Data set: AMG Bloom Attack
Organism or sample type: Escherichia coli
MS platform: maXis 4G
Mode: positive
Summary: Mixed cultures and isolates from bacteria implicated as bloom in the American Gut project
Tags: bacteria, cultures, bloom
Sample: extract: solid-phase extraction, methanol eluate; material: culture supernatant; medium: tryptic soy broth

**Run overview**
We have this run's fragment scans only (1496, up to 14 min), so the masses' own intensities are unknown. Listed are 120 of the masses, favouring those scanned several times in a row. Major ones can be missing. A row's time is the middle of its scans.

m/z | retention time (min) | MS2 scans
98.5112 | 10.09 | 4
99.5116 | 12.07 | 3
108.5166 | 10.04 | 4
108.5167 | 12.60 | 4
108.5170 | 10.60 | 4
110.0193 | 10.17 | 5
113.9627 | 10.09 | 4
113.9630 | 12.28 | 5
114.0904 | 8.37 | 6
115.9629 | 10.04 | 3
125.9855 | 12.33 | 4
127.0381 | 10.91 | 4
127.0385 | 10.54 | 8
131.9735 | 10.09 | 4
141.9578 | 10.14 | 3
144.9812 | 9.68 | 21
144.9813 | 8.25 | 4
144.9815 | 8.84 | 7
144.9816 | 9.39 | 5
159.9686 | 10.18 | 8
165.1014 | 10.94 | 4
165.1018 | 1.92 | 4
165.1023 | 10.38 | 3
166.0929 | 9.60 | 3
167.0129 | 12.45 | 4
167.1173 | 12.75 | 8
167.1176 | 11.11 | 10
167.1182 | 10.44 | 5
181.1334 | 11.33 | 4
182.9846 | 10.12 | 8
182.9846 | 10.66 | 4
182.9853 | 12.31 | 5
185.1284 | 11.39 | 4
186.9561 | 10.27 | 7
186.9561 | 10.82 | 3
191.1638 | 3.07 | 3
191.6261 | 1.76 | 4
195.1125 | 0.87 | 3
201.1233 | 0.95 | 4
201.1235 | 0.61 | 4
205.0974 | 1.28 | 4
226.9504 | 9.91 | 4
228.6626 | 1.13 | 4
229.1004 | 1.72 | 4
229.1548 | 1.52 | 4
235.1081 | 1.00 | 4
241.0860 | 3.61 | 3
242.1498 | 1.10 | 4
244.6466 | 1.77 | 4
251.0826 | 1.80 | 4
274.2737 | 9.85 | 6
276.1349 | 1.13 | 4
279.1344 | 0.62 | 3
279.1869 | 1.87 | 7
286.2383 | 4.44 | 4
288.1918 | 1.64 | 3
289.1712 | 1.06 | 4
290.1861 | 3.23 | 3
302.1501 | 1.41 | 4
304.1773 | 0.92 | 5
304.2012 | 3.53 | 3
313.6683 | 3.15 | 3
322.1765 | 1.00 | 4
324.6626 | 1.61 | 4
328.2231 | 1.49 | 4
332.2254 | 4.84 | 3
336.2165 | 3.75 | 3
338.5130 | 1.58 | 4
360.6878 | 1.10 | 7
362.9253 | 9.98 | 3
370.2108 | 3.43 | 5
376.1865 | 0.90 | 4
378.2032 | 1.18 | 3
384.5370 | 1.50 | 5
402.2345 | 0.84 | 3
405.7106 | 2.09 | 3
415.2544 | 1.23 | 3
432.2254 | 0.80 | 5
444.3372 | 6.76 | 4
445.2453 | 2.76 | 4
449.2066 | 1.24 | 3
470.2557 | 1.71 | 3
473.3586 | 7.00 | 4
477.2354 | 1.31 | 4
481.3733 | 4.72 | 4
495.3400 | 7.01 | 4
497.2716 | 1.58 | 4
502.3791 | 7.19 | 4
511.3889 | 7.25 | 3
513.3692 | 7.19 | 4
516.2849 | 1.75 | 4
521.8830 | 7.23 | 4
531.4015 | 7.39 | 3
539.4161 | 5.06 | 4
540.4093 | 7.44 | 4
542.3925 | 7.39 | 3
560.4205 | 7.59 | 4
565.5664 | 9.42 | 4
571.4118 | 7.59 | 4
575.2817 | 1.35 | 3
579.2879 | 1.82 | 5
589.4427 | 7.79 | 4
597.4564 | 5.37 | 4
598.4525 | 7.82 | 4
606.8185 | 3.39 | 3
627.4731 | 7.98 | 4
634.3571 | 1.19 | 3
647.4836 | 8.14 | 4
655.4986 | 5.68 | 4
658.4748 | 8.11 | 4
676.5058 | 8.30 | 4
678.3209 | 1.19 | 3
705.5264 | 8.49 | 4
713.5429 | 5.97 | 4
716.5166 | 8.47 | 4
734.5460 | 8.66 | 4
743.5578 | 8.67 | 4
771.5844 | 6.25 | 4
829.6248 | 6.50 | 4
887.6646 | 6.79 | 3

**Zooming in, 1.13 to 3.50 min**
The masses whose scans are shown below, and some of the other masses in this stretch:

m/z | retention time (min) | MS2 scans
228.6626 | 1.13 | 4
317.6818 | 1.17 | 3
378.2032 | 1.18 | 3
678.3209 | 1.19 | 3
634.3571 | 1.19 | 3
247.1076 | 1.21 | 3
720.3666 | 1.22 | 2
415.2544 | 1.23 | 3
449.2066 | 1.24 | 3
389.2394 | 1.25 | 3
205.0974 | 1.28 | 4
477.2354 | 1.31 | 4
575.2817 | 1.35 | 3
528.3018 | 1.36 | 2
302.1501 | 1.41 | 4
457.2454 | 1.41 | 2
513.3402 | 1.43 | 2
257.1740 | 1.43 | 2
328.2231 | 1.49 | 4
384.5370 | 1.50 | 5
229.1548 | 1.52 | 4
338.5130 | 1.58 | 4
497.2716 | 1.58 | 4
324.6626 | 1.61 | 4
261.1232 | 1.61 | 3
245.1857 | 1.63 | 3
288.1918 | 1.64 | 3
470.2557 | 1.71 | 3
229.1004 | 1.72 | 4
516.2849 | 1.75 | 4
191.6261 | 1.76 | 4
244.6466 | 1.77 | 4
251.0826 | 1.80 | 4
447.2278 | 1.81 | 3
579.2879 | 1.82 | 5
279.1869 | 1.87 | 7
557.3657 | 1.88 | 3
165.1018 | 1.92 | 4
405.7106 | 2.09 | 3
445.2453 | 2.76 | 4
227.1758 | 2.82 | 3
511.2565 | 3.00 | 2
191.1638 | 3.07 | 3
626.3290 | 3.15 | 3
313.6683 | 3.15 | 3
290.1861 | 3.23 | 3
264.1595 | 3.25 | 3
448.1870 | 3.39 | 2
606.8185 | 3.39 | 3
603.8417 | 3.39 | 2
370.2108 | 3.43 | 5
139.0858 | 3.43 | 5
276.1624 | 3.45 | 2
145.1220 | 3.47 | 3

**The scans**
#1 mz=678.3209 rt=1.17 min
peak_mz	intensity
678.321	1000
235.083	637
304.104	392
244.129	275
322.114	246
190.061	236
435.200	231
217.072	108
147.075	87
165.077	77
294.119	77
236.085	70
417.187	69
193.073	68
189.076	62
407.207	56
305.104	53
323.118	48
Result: Ion formula probably C29H44N9O10+.
Fragment ions:
- 147.075: C5H11N2O3+
- 165.077: C7H9N4O+
- 190.061: C9H8N3O2+
- 193.073: C10H11NO3+•
- 217.072: C12H11NO3+•
- 678.321: C29H44N9O10+ precursor

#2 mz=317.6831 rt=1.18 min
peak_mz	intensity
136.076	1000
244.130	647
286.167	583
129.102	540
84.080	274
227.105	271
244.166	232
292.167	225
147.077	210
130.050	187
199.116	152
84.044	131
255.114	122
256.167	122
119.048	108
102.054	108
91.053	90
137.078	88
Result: Low-mass fragments fit 102.054 C4H8NO2+, 91.053 C7H7+, 84.080 C5H10N+, 84.044 C4H6NO+. Formula: undetermined. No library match.

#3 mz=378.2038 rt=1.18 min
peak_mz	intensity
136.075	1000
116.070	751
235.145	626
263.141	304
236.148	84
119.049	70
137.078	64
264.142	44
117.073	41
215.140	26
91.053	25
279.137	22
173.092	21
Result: C19H28N3O5+; most likely C19H27N3O5 as [M+H]+. No structure assigned. Class: Carboxylic acids and derivatives.
Possible structures for C19H27N3O5 [M+H]+ (probability):
- 0.27 Val-Tyr-Pro, CC(C)C(N)C(=O)NC(Cc1ccc(O)cc1)C(=O)N1CCCC1C(=O)O
- 0.20 Tyr-Val-Pro, CC(C)C(NC(=O)C(N)Cc1ccc(O)cc1)C(=O)N1CCCC1C(=O)O
- 0.53 not listed
Fragment ions:
- 116.070: C5H10NO2+
- 119.049: C8H7O+
- 136.075: C8H10NO+
- 263.141: C17H17N3+•

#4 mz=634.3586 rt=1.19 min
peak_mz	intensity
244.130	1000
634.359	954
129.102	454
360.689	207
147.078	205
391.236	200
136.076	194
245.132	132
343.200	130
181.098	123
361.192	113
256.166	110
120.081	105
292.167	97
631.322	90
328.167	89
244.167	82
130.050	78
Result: Low-mass fragments fit 136.076 C8H10NO+, 130.050 C5H8NO3+, 120.081 C8H10N+. Formula: undetermined. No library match.

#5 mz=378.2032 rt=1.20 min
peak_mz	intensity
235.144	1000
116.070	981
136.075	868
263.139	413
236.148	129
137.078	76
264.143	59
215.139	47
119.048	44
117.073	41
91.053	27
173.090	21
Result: The ion is C19H28N3O5+.
Fragment ions:
- 116.070: C5H10NO2+
- 119.048: C8H7O+
- 136.075: C8H10NO+
- 215.139: C10H19N2O3+
- 263.139: C14H19N2O3+

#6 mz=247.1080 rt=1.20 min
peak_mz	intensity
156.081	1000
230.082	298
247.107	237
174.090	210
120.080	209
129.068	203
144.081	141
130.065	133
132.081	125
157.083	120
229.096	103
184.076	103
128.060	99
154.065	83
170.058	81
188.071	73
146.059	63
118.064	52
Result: The ion is C13H15N2O3+. A better scan would help confirm this.

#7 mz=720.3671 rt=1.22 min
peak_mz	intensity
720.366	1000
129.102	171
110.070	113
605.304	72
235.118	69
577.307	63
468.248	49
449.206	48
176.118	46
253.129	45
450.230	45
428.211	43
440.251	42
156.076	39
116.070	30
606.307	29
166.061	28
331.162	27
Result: C32H50N9O10+; most likely C32H49N9O10 as [M+H]+. No structure assigned. Class: Polypeptides.
Fragment ions:
- 110.070: C5H8N3+
- 116.070: C5H10NO2+
- 129.102: C6H13N2O+
- 156.076: C6H10N3O2+
- 176.118: C10H14N3+
- 235.118: C11H15N4O2+
- 253.129: C11H17N4O3+
- 720.366: C32H50N9O10+ precursor

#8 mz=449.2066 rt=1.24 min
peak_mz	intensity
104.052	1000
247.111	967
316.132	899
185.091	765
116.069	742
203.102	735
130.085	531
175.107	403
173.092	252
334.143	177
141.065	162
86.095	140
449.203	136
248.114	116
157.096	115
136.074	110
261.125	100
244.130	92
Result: Tentatively CSCCC(NC(=O)C(NC(=O)C(N)C(C)O)C(C)O)C(=O)N1CCCC1C(=O)O or a related isomer (C18H32N4O7S, [M+H]+). Class: Carboxylic acids and derivatives.
Fragment ions:
- 86.095: C5H12N+
- 104.052: C4H10NS+
- 116.069: C5H10NO2+
- 130.085: C6H12NO2+
- 136.074: C8H10NO+
- 141.065: C6H9N2O2+
- 157.096: C7H13N2O2+
- 173.092: C7H13N2O3+
- 175.107: C7H15N2O3+
- 185.091: C8H13N2O3+
- 203.102: C8H15N2O4+
- 247.111: C10H19N2O3S+
- 261.125: C11H21N2O3S+
- 449.203: C18H33N4O7S+ precursor

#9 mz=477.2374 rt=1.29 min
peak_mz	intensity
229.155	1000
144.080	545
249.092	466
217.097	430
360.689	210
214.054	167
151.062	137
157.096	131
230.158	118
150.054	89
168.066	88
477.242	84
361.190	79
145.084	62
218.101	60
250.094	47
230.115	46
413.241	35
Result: C20H37N4O7S+; most likely C20H36N4O7S as [M+H]+. No structure assigned. A better scan would help confirm this.
Possible structures for C20H36N4O7S [M+H]+ (probability):
- 0.07 CCC(C)C(NC(=O)C1CCCN1C(=O)C(CCS(C)=O)NC(=O)C(N)C(C)O)C(=O)O (in silico)
- 0.03 CC(C)CC(NC(=O)C1CCCN1C(=O)C(CCS(C)=O)NC(=O)C(N)C(C)O)C(=O)O (in silico)
- 0.90 not listed
Fragment ions:
- 144.080: C10H10N+
- 150.054: C8H8NO2+
- 151.062: C8H9NO2+•
- 157.096: C7H13N2O2+
- 217.097: C12H13N2O2+
- 229.155: C14H19N3+•
- 361.190: C15H29N4O4S+

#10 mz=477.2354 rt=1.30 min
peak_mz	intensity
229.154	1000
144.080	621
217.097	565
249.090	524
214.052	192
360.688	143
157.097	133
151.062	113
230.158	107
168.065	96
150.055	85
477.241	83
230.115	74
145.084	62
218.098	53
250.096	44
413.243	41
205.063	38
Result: Ion formula probably C20H37N4O7S+. A better scan would help confirm this.
Fragment ions:
- 144.080: C10H10N+
- 150.055: C8H8NO2+
- 157.097: C7H13N2O2+
- 168.065: C8H10NO3+
- 214.052: C9H12NO3S+
- 217.097: C12H13N2O2+
- 229.154: C11H21N2O3+

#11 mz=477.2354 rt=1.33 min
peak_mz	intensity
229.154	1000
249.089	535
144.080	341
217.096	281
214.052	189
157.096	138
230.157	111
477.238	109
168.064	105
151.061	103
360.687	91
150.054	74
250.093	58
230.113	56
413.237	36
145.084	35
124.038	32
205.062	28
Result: Ion formula probably C20H37N4O7S+. A better scan would help confirm this.
Fragment ions:
- 144.080: C10H10N+
- 150.054: C8H8NO2+
- 151.061: C6H7N4O+
- 157.096: C7H13N2O2+
- 168.064: C8H10NO3+
- 214.052: C9H12NO3S+
- 217.096: C12H13N2O2+
- 229.154: C11H21N2O3+
- 230.113: C9H16N3O4+
- 477.238: C20H37N4O7S+ precursor

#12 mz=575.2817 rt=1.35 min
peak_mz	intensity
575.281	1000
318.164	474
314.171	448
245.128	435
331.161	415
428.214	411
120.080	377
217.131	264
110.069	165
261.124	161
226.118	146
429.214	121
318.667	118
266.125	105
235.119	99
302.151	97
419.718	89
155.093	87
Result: C27H39N6O8+; most likely C27H38N6O8 as [M+H]+. No structure assigned.
Possible structures for C27H38N6O8 [M+H]+ (probability):
- 0.48 NC(=O)CCC(NC(=O)C1CCCN1C(=O)C1CCCN1C(=O)C(N)Cc1ccccc1)C(=O)NC(CO)C(=O)O
- 0.52 not listed
Fragment ions:
- 120.080: C8H10N+
- 155.093: C6H11N4O+
- 217.131: C13H17N2O+
- 226.118: C10H16N3O3+
- 235.119: C13H17NO3+•
- 245.128: C14H17N2O2+
- 318.164: C13H24N3O6+
- 575.281: C27H39N6O8+ precursor

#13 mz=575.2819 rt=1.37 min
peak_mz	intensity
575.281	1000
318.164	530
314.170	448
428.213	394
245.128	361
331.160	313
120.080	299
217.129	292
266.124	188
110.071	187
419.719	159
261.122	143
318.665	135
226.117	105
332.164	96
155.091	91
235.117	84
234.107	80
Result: C27H39N6O8+; most likely C27H38N6O8 as [M+H]+. No structure assigned.
Possible structures for C27H38N6O8 [M+H]+ (probability):
- 0.48 NC(=O)CCC(NC(=O)C1CCCN1C(=O)C1CCCN1C(=O)C(N)Cc1ccccc1)C(=O)NC(CO)C(=O)O
- 0.52 not listed
Fragment ions:
- 110.071: C5H8N3+
- 120.080: C8H10N+
- 155.091: C6H11N4O+
- 217.129: C8H17N4O3+
- 226.117: C10H16N3O3+
- 234.107: C8H16N3O5+
- 245.128: C14H17N2O2+
- 261.122: C14H17N2O3+
- 266.124: C11H16N5O3+
- 314.170: C14H24N3O5+
- 318.164: C13H24N3O6+
- 331.160: C13H23N4O6+
- 575.281: C27H39N6O8+ precursor

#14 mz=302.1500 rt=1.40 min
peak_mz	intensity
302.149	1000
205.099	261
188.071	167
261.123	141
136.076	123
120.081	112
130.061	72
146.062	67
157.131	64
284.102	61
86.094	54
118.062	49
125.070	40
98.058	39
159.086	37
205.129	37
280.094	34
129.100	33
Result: Ion formula probably C16H20N3O3+. A better scan would help confirm this.

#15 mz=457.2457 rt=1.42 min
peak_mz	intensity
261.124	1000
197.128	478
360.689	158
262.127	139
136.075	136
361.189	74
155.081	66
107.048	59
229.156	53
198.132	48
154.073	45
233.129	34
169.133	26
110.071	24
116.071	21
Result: Tentatively Mabetailiamide, CC(C)C1NC(=O)C2CCCN2C(=O)C(Cc2ccc(O)cc2)NC(=O)C2CCCN2C1=O or a related isomer (C24H32N4O5, [M+H]+). Class: Carboxylic acids and derivatives.
Fragment ions:
- 107.048: C7H7O+
- 136.075: C8H10NO+
- 155.081: C7H11N2O2+
- 197.128: C10H17N2O2+
- 361.189: C23H25N2O2+

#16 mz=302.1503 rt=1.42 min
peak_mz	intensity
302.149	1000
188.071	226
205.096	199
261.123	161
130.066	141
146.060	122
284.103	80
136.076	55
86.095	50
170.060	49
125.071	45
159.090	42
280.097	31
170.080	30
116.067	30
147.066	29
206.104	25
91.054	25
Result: The ion is C16H20N3O3+. Class: Carboxylic acids and derivatives.
Fragment ions:
- 91.054: C7H7+
- 125.071: C6H9N2O+
- 136.076: C8H10NO+
- 146.060: C9H8NO+
- 159.090: C10H11N2+
- 170.080: C8H12NO3+
- 205.096: C11H13N2O2+ (loss of C5H7NO)
- 206.104: C11H14N2O2+•
- 261.123: C14H17N2O3+ (loss of C2H3N)
- 302.149: C16H20N3O3+ precursor

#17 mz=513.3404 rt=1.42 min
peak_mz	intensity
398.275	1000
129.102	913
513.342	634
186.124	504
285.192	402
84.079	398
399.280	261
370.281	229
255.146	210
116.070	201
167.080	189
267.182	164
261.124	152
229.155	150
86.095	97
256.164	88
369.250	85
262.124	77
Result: Low-mass fragments fit 116.070 C5H10NO2+, 86.095 C5H12N+, 84.079 C5H10N+. Formula: undetermined. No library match.

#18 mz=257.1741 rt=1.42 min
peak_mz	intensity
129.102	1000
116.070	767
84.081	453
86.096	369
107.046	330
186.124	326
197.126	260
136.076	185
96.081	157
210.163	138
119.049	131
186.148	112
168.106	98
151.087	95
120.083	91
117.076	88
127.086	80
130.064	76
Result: Low-mass fragments fit 130.064 C9H8N+, 96.081 C6H10N+, 86.096 C5H12N+, 84.081 C5H10N+. Formula: undetermined. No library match.

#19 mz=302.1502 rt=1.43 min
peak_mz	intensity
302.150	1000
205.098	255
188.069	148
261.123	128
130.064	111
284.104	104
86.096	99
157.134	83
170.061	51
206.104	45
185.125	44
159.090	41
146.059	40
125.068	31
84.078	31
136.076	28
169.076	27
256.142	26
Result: The ion is C16H20N3O3+.

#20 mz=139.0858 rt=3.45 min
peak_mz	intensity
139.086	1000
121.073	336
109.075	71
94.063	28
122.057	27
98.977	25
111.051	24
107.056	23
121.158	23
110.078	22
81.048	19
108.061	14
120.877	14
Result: The ion is C7H11N2O+. A better scan would help confirm this.

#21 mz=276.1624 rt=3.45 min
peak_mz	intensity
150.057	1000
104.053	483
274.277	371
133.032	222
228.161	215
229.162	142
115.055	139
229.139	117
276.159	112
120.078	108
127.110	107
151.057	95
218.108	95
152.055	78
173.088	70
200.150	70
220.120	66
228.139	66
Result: Likely Met-C8:0, CCCCCCCC(=O)NC(CCSC)C(=O)O (C13H25NO3S, [M+H]+). Class: Carboxylic acids and derivatives.
Possible structures for C13H25NO3S [M+H]+ (probability):
- 0.74 Met-C8:0, CCCCCCCC(=O)NC(CCSC)C(=O)O
- 0.26 not listed
Fragment ions:
- 104.053: C4H10NS+
- 133.032: C5H9O2S+ (*C(CCSC)C(=O)O)
- 150.057: C5H12NO2S+ (*NC(CCSC)C(=O)O)
- 151.057: C9H11S+
- 228.139: C12H22NOS+ (loss of CH4O2)
- 276.159: C13H26NO3S+ precursor

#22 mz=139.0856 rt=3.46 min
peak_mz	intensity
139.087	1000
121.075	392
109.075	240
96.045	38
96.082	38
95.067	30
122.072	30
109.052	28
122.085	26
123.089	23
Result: C7H11N2O+; most likely C7H10N2O as [M+H]+. No structure assigned.
Possible structures for C7H10N2O [M+H]+ (probability):
- 0.22 2-(3-methylpyrazin-2-yl)ethanol, Cc1nccnc1CCO
- 0.21 2-(6-methylpyrazin-2-yl)ethanol, Cc1cncc(CCO)n1
- 0.05 2-(5-methylpyrazin-2-yl)ethanol, Cc1cnc(CCO)cn1
- 0.03 3-(2-methyl-1H-imidazol-5-yl)prop-2-en-1-ol, Cc1ncc(C=CCO)[nH]1
- 0.49 not listed
Fragment ions:
- 96.045: C5H6NO+ (loss of C2H5N)
- 109.075: C6H9N2+ (loss of CH2O)
- 121.075: C7H9N2+ (loss of H2O)
- 139.087: C7H11N2O+ precursor

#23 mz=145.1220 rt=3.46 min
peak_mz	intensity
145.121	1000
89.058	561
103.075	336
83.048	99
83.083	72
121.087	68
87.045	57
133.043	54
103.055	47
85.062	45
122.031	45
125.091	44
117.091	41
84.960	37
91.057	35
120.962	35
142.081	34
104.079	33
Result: The ion is C8H17O2+. A better scan would help confirm this.

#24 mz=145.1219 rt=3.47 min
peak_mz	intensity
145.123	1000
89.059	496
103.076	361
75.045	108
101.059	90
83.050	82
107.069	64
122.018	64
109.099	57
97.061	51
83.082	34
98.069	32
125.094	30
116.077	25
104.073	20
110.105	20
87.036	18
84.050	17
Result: C8H17O2+; most likely C8H16O2 as [M+H]+. No structure assigned. Class: Fatty Acyls. A better scan would help confirm this.
Possible structures for C8H16O2 [M+H]+ (probability):
- 0.41 octanoate, CCCCCCCC(=O)O
- 0.08 6-Methylheptanoic acid, CC(C)CCCCC(=O)O
- 0.05 Methyl heptanoate, CCCCCCC(=O)OC
- 0.04 2-Methylheptanoic acid, CCCCCC(C)C(=O)O
- 0.04 5-Methylheptanoic acid, CCC(C)CCCC(=O)O
- 0.38 not listed
Fragment ions:
- 83.050: C5H7O+
- 101.059: C5H9O2+ (loss of C3H8)
- 103.076: C5H11O2+ (loss of C3H6)
- 145.123: C8H17O2+ precursor

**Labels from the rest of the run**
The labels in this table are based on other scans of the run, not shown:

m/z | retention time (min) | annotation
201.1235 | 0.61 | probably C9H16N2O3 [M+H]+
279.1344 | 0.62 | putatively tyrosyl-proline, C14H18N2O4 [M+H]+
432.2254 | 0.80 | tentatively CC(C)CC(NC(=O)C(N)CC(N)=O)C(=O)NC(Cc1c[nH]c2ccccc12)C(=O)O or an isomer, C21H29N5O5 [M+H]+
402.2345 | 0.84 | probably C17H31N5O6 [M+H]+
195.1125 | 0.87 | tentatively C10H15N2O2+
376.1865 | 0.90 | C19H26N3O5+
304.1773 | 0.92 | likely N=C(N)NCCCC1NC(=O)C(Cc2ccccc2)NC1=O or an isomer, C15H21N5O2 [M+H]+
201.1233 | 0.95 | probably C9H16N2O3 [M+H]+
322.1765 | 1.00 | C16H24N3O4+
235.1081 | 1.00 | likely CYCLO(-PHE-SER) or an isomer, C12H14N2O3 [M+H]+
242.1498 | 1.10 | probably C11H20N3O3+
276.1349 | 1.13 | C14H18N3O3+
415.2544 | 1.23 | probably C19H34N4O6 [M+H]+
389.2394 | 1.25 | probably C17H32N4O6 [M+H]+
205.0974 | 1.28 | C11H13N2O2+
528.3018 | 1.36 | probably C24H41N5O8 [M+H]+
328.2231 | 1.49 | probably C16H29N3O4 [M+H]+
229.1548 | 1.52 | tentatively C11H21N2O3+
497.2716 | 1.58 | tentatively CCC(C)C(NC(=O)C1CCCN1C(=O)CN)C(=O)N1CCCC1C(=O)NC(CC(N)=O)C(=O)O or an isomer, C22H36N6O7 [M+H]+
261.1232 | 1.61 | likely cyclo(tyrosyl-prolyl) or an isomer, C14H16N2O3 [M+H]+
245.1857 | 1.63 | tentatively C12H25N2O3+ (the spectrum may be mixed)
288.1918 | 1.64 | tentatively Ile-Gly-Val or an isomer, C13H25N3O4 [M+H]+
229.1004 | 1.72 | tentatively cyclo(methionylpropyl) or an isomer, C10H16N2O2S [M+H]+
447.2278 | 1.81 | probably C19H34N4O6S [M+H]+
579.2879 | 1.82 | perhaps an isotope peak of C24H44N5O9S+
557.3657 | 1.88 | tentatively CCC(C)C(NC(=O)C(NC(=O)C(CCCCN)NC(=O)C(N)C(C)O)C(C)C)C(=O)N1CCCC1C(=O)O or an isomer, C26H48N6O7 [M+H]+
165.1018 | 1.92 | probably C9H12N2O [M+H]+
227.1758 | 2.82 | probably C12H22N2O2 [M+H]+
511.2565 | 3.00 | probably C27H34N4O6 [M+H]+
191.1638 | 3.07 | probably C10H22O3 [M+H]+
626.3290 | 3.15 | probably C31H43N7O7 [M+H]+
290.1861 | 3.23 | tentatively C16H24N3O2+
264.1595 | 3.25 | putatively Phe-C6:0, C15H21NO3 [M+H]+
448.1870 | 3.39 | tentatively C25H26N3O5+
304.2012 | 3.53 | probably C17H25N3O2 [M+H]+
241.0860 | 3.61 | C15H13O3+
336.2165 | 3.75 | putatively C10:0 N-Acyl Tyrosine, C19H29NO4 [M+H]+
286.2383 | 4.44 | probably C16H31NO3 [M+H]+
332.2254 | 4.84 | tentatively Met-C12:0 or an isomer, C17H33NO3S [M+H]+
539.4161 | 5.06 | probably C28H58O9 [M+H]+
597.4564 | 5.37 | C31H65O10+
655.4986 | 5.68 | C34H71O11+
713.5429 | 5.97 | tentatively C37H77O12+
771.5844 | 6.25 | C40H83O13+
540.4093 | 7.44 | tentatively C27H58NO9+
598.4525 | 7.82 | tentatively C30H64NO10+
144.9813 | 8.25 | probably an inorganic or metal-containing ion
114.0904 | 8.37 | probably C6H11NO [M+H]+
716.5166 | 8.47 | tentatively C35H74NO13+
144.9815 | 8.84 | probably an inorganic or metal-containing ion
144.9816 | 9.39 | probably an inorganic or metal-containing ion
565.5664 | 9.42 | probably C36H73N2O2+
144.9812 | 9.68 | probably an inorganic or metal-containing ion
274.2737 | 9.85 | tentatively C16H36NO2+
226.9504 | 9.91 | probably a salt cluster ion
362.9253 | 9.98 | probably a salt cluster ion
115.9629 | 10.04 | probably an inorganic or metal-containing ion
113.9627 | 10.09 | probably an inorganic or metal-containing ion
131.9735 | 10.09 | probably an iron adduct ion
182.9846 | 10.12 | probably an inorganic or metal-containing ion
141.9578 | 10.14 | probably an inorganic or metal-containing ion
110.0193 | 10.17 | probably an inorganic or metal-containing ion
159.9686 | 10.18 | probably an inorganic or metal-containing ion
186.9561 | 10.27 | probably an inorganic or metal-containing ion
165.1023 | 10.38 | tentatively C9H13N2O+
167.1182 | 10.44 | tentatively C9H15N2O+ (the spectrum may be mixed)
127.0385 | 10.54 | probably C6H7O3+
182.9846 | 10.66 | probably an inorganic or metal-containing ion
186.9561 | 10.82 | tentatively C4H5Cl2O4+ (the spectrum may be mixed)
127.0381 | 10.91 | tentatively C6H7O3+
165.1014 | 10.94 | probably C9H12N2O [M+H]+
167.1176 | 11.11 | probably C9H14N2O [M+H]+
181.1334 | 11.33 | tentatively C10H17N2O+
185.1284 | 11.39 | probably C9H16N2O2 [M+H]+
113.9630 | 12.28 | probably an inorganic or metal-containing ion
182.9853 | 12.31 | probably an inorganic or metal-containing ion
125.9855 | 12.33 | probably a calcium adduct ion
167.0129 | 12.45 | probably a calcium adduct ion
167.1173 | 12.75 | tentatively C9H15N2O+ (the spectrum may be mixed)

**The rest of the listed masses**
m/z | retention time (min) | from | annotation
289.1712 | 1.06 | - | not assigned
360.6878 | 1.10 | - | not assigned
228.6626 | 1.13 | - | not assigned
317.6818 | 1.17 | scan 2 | not assigned
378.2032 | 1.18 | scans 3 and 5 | probably C19H27N3O5 [M+H]+
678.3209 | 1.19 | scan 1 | tentatively C29H44N9O10+
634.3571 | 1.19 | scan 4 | not assigned
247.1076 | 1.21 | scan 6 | probably C13H15N2O3+
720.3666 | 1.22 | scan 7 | probably C32H49N9O10 [M+H]+
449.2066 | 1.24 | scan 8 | tentatively CSCCC(NC(=O)C(NC(=O)C(N)C(C)O)C(C)O)C(=O)N1CCCC1C(=O)O or an isomer, C18H32N4O7S [M+H]+
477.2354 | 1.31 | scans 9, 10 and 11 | probably C20H36N4O7S [M+H]+
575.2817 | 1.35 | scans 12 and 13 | probably C27H38N6O8 [M+H]+
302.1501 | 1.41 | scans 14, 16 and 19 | tentatively C16H20N3O3+
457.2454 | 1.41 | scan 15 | tentatively Mabetailiamide or an isomer, C24H32N4O5 [M+H]+
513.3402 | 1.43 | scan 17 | not assigned
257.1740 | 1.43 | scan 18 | not assigned
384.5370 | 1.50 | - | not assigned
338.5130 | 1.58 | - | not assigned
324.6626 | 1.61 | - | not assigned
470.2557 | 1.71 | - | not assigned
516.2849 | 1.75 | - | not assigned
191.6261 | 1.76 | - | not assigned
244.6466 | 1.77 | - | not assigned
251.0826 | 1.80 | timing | probably [M+Na]+ of the molecule that gives 229.1004 (tentatively cyclo(methionylpropyl) or an isomer)
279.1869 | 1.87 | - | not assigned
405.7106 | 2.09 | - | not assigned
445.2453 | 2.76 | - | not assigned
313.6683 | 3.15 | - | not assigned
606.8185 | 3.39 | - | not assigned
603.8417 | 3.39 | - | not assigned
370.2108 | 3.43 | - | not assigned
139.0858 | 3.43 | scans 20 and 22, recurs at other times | probably C7H10N2O [M+H]+ (perhaps background, or a peak's tail)
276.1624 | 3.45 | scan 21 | likely Met-C8:0, C13H25NO3S [M+H]+
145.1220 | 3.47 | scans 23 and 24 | probably C8H16O2 [M+H]+
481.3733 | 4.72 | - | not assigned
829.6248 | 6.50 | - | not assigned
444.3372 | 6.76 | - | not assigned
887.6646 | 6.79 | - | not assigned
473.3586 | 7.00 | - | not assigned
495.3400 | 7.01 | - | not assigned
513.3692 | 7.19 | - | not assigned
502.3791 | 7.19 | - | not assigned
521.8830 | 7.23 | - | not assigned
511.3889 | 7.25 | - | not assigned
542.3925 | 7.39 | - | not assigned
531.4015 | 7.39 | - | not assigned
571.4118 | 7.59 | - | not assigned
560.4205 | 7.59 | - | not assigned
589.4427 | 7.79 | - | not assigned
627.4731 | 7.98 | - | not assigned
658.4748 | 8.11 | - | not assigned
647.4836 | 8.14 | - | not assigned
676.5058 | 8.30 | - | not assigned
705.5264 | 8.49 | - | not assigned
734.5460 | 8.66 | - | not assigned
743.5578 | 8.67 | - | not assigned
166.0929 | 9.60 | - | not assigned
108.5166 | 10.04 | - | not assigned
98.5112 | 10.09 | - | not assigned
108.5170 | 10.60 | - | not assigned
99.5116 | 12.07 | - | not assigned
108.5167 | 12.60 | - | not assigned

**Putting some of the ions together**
- At 1.72 min, 2 masses probably come from one molecule, tentatively cyclo(methionylpropyl) or an isomer (C10H16N2O2S): 229.1004 [M+H]+ and 251.0826 [M+Na]+.